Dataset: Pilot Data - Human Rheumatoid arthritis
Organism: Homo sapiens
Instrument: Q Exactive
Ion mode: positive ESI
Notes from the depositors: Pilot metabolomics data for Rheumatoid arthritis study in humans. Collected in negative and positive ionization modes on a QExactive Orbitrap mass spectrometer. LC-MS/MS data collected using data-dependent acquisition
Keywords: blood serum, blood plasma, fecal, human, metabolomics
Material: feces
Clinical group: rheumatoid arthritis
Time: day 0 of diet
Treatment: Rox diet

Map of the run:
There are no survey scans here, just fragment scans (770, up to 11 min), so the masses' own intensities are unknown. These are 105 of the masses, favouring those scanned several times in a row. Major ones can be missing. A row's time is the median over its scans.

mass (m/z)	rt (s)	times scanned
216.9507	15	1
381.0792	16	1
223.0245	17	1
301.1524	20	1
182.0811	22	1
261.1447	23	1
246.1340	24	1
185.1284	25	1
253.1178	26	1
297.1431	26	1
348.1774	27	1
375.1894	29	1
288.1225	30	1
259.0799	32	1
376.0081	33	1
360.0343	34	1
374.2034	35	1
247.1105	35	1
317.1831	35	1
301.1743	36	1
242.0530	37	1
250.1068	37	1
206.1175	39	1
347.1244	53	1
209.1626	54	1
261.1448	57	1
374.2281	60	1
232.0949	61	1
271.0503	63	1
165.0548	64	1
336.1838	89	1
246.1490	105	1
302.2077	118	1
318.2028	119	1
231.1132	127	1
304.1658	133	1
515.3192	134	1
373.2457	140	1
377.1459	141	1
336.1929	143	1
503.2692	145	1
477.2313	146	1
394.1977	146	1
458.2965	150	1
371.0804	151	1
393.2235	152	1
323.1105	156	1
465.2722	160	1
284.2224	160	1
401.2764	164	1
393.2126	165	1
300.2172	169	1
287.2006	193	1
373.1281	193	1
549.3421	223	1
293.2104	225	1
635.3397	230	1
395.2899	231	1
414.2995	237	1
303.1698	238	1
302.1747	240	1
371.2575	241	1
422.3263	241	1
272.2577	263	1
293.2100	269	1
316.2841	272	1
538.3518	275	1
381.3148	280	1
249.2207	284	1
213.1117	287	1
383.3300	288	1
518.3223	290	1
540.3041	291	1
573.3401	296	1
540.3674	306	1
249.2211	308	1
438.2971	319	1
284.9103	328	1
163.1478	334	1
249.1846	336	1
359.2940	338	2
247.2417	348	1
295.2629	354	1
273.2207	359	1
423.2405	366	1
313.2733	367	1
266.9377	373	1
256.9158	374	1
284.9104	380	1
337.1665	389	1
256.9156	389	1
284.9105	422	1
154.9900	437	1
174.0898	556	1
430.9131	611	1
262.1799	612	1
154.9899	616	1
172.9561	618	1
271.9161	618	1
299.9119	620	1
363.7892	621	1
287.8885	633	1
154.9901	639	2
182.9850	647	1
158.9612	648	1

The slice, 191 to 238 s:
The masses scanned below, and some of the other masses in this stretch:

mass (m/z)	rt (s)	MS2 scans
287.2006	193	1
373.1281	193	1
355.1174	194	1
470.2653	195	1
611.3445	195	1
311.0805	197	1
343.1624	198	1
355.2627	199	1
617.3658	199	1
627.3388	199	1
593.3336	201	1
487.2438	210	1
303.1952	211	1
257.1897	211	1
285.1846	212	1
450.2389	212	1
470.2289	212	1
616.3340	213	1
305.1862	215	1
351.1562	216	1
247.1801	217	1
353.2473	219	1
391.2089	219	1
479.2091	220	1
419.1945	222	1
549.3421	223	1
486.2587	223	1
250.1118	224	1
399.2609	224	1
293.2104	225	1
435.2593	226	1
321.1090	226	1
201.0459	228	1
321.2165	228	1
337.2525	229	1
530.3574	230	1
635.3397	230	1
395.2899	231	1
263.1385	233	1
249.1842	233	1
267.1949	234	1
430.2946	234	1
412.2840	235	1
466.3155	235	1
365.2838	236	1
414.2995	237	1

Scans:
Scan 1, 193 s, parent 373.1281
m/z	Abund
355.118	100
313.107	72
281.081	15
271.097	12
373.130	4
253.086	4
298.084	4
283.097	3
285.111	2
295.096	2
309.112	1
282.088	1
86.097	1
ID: Likely formula C20H20O7 ([M+H]+, ion C20H21O7+).
Annotated peaks: 373.130 = C20H21O7+ precursor | 355.118 = C20H19O6+ loss of H2O | 313.107 = C18H17O5+ loss of C2H4O2 | 281.081 = C17H13O4+ loss of C3H8O3 | 271.097 = C16H15O4+

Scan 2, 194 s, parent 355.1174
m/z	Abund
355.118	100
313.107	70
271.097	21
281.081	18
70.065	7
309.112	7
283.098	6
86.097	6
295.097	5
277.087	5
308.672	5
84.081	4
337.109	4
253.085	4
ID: Appears at about the same time as scan 1, and the two masses fit one molecule, C20H20O7, as [M+H]+ there and [M+H-H2O]+ here. Without that clue: Ranked ion formulas (unconfirmed): C17H21N2NaO3P+, score 0.11. Mass differences fit C2H2O to 313.107. Fragments with one fitting formula: 86.097 C5H12N+, 84.081 C5H10N+, 70.065 C4H8N+.

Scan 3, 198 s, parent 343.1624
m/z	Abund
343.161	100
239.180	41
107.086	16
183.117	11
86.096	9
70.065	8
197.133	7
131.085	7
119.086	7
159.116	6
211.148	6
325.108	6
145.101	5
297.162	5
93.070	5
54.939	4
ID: Likely formula C17H24N2O4 ([M+Na]+, ion C17H24N2NaO4+). This ion alone may not settle the call.
Annotated peaks: 343.161 = C17H24N2NaO4+ precursor | 211.148 = C16H19+ | 197.133 = C15H17+ | 183.117 = C14H15+ | 159.116 = C12H15+ | 145.101 = C11H13+ | 131.085 = C10H11+ | 119.086 = C9H11+ | 107.086 = C8H11+ | 93.070 = C7H9+ | 86.096 = C5H12N+ | 70.065 = C4H8N+

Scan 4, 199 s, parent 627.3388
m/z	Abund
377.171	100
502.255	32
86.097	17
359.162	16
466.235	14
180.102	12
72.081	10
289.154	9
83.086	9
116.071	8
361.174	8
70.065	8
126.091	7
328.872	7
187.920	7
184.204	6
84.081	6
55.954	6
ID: Fragments with one fitting formula: 126.091 C7H12NO+, 116.071 C5H10NO2+, 86.097 C5H12N+, 84.081 C5H10N+, 83.086 C6H11+, 72.081 C4H10N+, 70.065 C4H8N+. Often a marker: 86.097 (leucine or isoleucine immonium); isomers are possible.

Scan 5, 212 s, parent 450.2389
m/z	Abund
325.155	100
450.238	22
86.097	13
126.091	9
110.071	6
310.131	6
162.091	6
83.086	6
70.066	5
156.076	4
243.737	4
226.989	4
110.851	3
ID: Ranked ion formulas (unconfirmed): C26H32N3O4+, score 0.47. Fragments with one fitting formula: 126.091 C7H12NO+, 110.071 C5H8N3+, 86.097 C5H12N+, 83.086 C6H11+, 70.066 C4H8N+.

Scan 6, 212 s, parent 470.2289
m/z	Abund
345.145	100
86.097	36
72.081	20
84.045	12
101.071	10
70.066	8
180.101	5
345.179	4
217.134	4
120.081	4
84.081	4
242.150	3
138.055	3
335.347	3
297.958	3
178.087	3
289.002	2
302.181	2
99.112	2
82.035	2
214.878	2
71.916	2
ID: Ranked ion formulas (unconfirmed): C20H37N3NaO6S+, score 0.11; C25H32N3O6+, score 0.08. Fragments with one fitting formula: 101.071 C4H9N2O+, 86.097 C5H12N+, 84.045 C4H6NO+, 72.081 C4H10N+, 70.066 C4H8N+. Often a marker: 86.097 (leucine or isoleucine immonium); isomers are possible.

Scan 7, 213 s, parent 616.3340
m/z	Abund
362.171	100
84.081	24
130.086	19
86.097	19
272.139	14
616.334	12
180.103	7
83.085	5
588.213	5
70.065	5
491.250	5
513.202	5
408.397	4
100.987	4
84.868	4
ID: Fragments with one fitting formula: 130.086 C6H12NO2+, 86.097 C5H12N+, 84.081 C5H10N+, 83.085 C6H11+. Often a marker: 86.097 (leucine or isoleucine immonium), 84.081 (lysine or pipecolate immonium); isomers are possible.

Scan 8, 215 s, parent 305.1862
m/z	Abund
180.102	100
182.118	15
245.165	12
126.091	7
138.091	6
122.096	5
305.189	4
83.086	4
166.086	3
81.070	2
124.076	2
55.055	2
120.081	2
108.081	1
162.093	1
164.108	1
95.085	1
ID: Ranked ion formulas (unconfirmed): C17H25N2O3+, score 0.80. If right, neutral C17H24N2O3, [M+H]+. Assuming C17H25N2O3+: fragment formulas: 245.165 C15H21N2O+, 182.118 C10H16NO2+, 180.102 C10H14NO2+, 138.091 C8H12NO+, 126.091 C7H12NO+, 122.096 C8H12N+, 83.086 C6H11+. Mass differences fit C2H4O2 to 245.165.

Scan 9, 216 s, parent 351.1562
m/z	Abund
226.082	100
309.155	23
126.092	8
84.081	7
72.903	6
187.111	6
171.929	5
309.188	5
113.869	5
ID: Fragments with one fitting formula: 126.092 C7H12NO+, 84.081 C5H10N+.

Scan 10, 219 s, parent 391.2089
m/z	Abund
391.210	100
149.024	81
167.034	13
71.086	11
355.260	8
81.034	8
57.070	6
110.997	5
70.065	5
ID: Likely formula C20H32O6 ([M+Na]+, ion C20H32NaO6+). This scan alone may not settle the call.
Annotated peaks: 391.210 = C20H32NaO6+ precursor | 167.034 = C8H7O4+ | 149.024 = C8H5O3+ | 81.034 = C5H5O+ | 71.086 = C5H11+ | 57.070 = C4H9+

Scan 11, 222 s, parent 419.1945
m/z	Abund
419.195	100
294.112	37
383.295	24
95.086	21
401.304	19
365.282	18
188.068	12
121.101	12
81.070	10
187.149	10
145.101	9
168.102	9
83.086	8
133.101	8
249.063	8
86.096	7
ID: Fragments with one fitting formula: 145.101 C11H13+, 133.101 C10H13+, 121.101 C9H13+, 95.086 C7H11+, 86.096 C5H12N+, 83.086 C6H11+, 81.070 C6H9+. Often a marker: 86.096 (leucine or isoleucine immonium); isomers are possible.

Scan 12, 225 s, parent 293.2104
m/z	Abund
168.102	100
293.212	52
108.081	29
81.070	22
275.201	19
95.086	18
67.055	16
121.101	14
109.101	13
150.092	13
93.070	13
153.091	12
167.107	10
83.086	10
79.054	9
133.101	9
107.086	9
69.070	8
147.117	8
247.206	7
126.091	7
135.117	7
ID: Composition C18H29O3+; not identified further.

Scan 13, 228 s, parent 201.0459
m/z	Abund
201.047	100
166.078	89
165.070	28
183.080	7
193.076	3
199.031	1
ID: Tentatively 4-Chlorobenzhydrol, OC(c1ccccc1)c1ccc(Cl)cc1 (C13H11ClO, [M+H-H2O]+). Class: Benzene and substituted derivatives.
Structure candidates for C13H11ClO [M+H-H2O]+, most likely first: 4-Chlorobenzhydrol, OC(c1ccccc1)c1ccc(Cl)cc1, p=56% | not listed, p=44%
Annotated peaks: 201.047 = C13H10Cl+ precursor | 166.078 = C13H10+• | 165.070 = C13H9+ loss of HCl

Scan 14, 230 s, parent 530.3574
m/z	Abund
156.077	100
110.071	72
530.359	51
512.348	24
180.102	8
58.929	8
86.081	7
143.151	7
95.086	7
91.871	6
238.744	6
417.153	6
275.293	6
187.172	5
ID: [M+H]+ of C30H47N3O5; probably His-CDCA, CC(CCC(=O)NC(Cc1cnc[nH]1)C(=O)O)C1CCC2C3C(O)CC4CC(O)CCC4(C)C3CCC12C or a near isomer. Class: Steroids and steroid derivatives.
Annotated peaks: 530.359 = C30H48N3O5+ precursor | 512.348 = C30H46N3O4+ loss of H2O | 180.102 = C10H14NO2+ | 156.077 = C6H10N3O2+ | 110.071 = C5H8N3+ | 95.086 = C7H11+

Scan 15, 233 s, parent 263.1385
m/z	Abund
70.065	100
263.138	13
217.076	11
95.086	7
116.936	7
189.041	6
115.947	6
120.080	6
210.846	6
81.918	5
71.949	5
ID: Likely formula C14H18N2O3 ([M+H]+, ion C14H19N2O3+). Class: Carboxylic acids and derivatives.
Structure candidates for C14H18N2O3 [M+H]+, most likely first: Prolylyphenylalanine, O=C(O)C(Cc1ccccc1)NC(=O)C1CCCN1, p=43% | not listed, p=57%
Annotated peaks: 263.138 = C14H19N2O3+ precursor | 120.080 = C8H10N+ | 95.086 = C7H11+ | 70.065 = C4H8N+

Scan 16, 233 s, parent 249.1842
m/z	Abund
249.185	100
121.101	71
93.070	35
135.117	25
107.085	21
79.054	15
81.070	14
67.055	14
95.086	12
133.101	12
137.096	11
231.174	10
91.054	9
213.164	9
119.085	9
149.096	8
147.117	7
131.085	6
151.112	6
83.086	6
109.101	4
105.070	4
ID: Composition C16H25O2+; not identified further.
Annotated peaks: 249.185 = C16H25O2+ precursor | 231.174 = C16H23O+ loss of H2O | 213.164 = C16H21+ loss of 2 H2O | 151.112 = C10H15O+ loss of C6H10O | 149.096 = C10H13O+ | 147.117 = C11H15+ | 137.096 = C9H13O+ | 135.117 = C10H15+ | 133.101 = C10H13+ | 131.085 = C10H11+ | 121.101 = C9H13+ | 119.085 = C9H11+ | 109.101 = C8H13+ | 107.085 = C8H11+ | 105.070 = C8H9+ | 95.086 = C7H11+ | 93.070 = C7H9+ | 91.054 = C7H7+ | 83.086 = C6H11+ | 81.070 = C6H9+ | 79.054 = C6H7+ | 67.055 = C5H7+

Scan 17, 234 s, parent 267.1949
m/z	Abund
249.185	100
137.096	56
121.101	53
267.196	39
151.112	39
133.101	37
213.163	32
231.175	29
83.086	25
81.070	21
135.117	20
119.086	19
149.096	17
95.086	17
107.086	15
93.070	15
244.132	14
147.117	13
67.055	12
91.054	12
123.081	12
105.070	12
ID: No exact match. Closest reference: FA 18:2;O3 ([M+H-2H2O]+ 293.2111), shifted by -26.0157 (-C2H2). Ion formula C16H27O3+. The formula is firmer than the structure.
Annotated peaks: 267.196 = C16H27O3+ precursor | 249.185 = C16H25O2+ loss of H2O | 231.175 = C16H23O+ loss of 2 H2O | 213.163 = C16H21+ loss of 3 H2O | 151.112 = C10H15O+ | 149.096 = C10H13O+ | 147.117 = C11H15+ | 137.096 = C9H13O+ | 135.117 = C10H15+ | 133.101 = C10H13+ | 123.081 = C8H11O+ | 121.101 = C9H13+ | 119.086 = C9H11+ | 107.086 = C8H11+ | 105.070 = C8H9+ | 95.086 = C7H11+ | 93.070 = C7H9+ | 91.054 = C7H7+ | 83.086 = C6H11+ | 81.070 = C6H9+ | 67.055 = C5H7+

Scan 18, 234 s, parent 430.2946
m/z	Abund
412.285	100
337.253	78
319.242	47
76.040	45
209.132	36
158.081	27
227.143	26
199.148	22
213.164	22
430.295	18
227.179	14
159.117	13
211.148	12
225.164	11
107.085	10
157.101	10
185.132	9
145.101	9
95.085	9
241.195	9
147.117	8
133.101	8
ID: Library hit: glycocholic acid; C26H43NO6; [M+H-2H2O]+; C12CC(O)C3(C)C(C(C)CCC(O)=NCC(=O)O)CCC3C1C(O)CC1CC(O)CCC12C.
Annotated peaks: 430.295 = C26H40NO4+ precursor | 412.285 = C26H38NO3+ loss of H2O | 337.253 = C24H33O+ loss of C2H7NO3 | 319.242 = C24H31+ | 241.195 = C18H25+ | 227.179 = C17H23+ | 227.143 = C16H19O+ | 225.164 = C17H21+ | 213.164 = C16H21+ | 211.148 = C16H19+ | 209.132 = C16H17+ | 199.148 = C15H19+ | 185.132 = C14H17+ | 159.117 = C12H15+ | 158.081 = C7H12NO3+ from *C(C)CCC(O)=NCC(=O)O | 157.101 = C12H13+ | 147.117 = C11H15+ | 145.101 = C11H13+ | 133.101 = C10H13+ | 107.085 = C8H11+ | 95.085 = C7H11+ | 76.040 = C2H6NO2+

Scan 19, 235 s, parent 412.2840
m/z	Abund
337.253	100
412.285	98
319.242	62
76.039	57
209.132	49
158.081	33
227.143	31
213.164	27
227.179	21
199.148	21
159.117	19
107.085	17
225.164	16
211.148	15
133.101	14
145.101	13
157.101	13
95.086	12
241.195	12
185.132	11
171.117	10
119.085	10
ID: Composition C26H38NO3+; not identified further. Possibly formed in the source.
Annotated peaks: 412.285 = C26H38NO3+ precursor | 337.253 = C24H33O+ loss of C2H5NO2 | 319.242 = C24H31+ loss of C2H7NO3 | 241.195 = C18H25+ | 227.179 = C17H23+ | 227.143 = C16H19O+ | 225.164 = C17H21+ | 213.164 = C16H21+ | 211.148 = C16H19+ | 209.132 = C16H17+ | 199.148 = C15H19+ | 185.132 = C14H17+ | 171.117 = C13H15+ | 159.117 = C12H15+ | 158.081 = C7H12NO3+ | 157.101 = C12H13+ | 145.101 = C11H13+ | 133.101 = C10H13+ | 119.085 = C9H11+ | 107.085 = C8H11+ | 95.086 = C7H11+ | 76.039 = C2H6NO2+

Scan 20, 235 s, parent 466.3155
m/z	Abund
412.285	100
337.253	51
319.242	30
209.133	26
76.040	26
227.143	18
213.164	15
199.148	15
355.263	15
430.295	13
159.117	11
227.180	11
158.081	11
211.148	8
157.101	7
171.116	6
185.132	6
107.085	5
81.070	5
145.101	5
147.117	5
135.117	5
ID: Comes out with scan 18, and the two masses fit one molecule, C26H43NO6, as [M+H-2H2O]+ there and [M+H]+ here. Level 2: glycocholic acid | C26H43NO6 | [M+H]+ | CC(CCC(O)=NCC(=O)O)C1CCC2C3C(O)CC4CC(O)CCC4(C)C3CC(O)C12C.
Annotated peaks: 430.295 = C26H40NO4+ loss of 2 H2O | 412.285 = C26H38NO3+ loss of 3 H2O | 355.263 = C24H35O2+ | 337.253 = C24H33O+ | 319.242 = C24H31+ | 227.180 = C17H23+ | 227.143 = C16H19O+ | 213.164 = C16H21+ | 211.148 = C16H19+ | 209.133 = C16H17+ | 199.148 = C15H19+ | 185.132 = C14H17+ | 171.116 = C13H15+ | 159.117 = C12H15+ | 158.081 = C7H12NO3+ from *C(C)CCC(O)=NCC(=O)O | 157.101 = C12H13+ | 147.117 = C11H15+ | 145.101 = C11H13+ | 135.117 = C10H15+ | 107.085 = C8H11+ | 81.070 = C6H9+ | 76.040 = C2H6NO2+

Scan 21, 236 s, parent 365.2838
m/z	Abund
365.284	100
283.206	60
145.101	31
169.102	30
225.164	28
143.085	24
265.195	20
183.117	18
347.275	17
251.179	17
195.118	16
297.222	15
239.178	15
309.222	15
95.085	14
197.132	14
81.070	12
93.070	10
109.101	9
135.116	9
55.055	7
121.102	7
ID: Composition C26H37O+; not identified further.
Annotated peaks: 365.284 = C26H37O+ precursor | 347.275 = C26H35+ loss of H2O | 309.222 = C22H29O+ loss of C4H8 | 297.222 = C21H29O+ loss of C5H8 | 283.206 = C20H27O+ loss of C6H10 | 265.195 = C20H25+ | 251.179 = C19H23+ | 225.164 = C17H21+ | 197.132 = C15H17+ | 195.118 = C15H15+ | 183.117 = C14H15+ | 169.102 = C13H13+ | 145.101 = C11H13+ | 143.085 = C11H11+ | 135.116 = C10H15+ | 121.102 = C9H13+ | 109.101 = C8H13+ | 95.085 = C7H11+ | 93.070 = C7H9+ | 81.070 = C6H9+ | 55.055 = C4H7+

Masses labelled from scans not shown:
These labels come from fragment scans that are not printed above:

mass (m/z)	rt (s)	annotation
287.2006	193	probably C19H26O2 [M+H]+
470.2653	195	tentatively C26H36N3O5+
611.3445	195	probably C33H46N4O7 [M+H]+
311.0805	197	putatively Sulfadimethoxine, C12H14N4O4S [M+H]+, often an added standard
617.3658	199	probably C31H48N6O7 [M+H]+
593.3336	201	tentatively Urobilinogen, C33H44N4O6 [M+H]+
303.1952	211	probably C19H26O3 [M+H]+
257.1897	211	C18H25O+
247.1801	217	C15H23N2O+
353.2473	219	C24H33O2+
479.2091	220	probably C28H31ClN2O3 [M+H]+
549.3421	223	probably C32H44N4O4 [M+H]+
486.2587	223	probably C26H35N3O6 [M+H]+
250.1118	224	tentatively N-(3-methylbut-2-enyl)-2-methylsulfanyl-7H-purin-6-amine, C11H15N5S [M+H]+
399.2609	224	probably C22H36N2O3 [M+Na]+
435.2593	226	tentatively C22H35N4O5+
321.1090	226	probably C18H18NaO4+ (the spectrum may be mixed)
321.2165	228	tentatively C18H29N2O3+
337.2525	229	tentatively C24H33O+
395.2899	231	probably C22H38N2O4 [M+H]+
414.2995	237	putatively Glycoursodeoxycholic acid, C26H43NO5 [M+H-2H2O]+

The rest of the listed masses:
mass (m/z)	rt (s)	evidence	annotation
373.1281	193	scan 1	probably C20H20O7 [M+H]+
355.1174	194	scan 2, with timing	probably [M+H-H2O]+ of the molecule that gives 373.1281 (C20H20O7)
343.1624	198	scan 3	probably C17H24N2O4 [M+Na]+
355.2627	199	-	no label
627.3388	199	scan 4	no label
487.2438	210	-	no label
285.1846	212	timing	probably [M+H-H2O]+ of the molecule that gives 303.1952 (C19H26O3)
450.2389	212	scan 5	no label
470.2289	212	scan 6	no label
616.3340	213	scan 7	no label
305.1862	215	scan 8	no label
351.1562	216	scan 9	no label
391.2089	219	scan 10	probably C20H32O6 [M+Na]+
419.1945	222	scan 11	no label
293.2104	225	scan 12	probably C18H29O3+
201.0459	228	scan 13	tentatively 4-Chlorobenzhydrol, C13H11ClO [M+H-H2O]+
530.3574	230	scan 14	likely His-CDCA or an isomer, C30H47N3O5 [M+H]+
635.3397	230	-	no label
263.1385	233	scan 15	probably C14H18N2O3 [M+H]+
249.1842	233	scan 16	C16H25O2+
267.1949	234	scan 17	C16H27O3+
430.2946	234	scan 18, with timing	probably [M+H-2H2O]+ of the molecule that gives 466.3155 (putatively glycocholic acid)
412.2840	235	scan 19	C26H38NO3+
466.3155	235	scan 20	putatively glycocholic acid, C26H43NO6 [M+H]+
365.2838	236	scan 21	C26H37O+

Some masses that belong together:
- At 193 s, 2 masses probably come from one molecule, C20H20O7: 373.1281 [M+H]+ and 355.1174 [M+H-H2O]+.
- At 211 s, 2 masses probably come from one molecule, C19H26O3: 303.1952 [M+H]+ and 285.1846 [M+H-H2O]+.
- At 235 s, 2 masses probably come from one molecule, putatively glycocholic acid (C26H43NO6): 466.3155 [M+H]+ and 430.2946 [M+H-2H2O]+.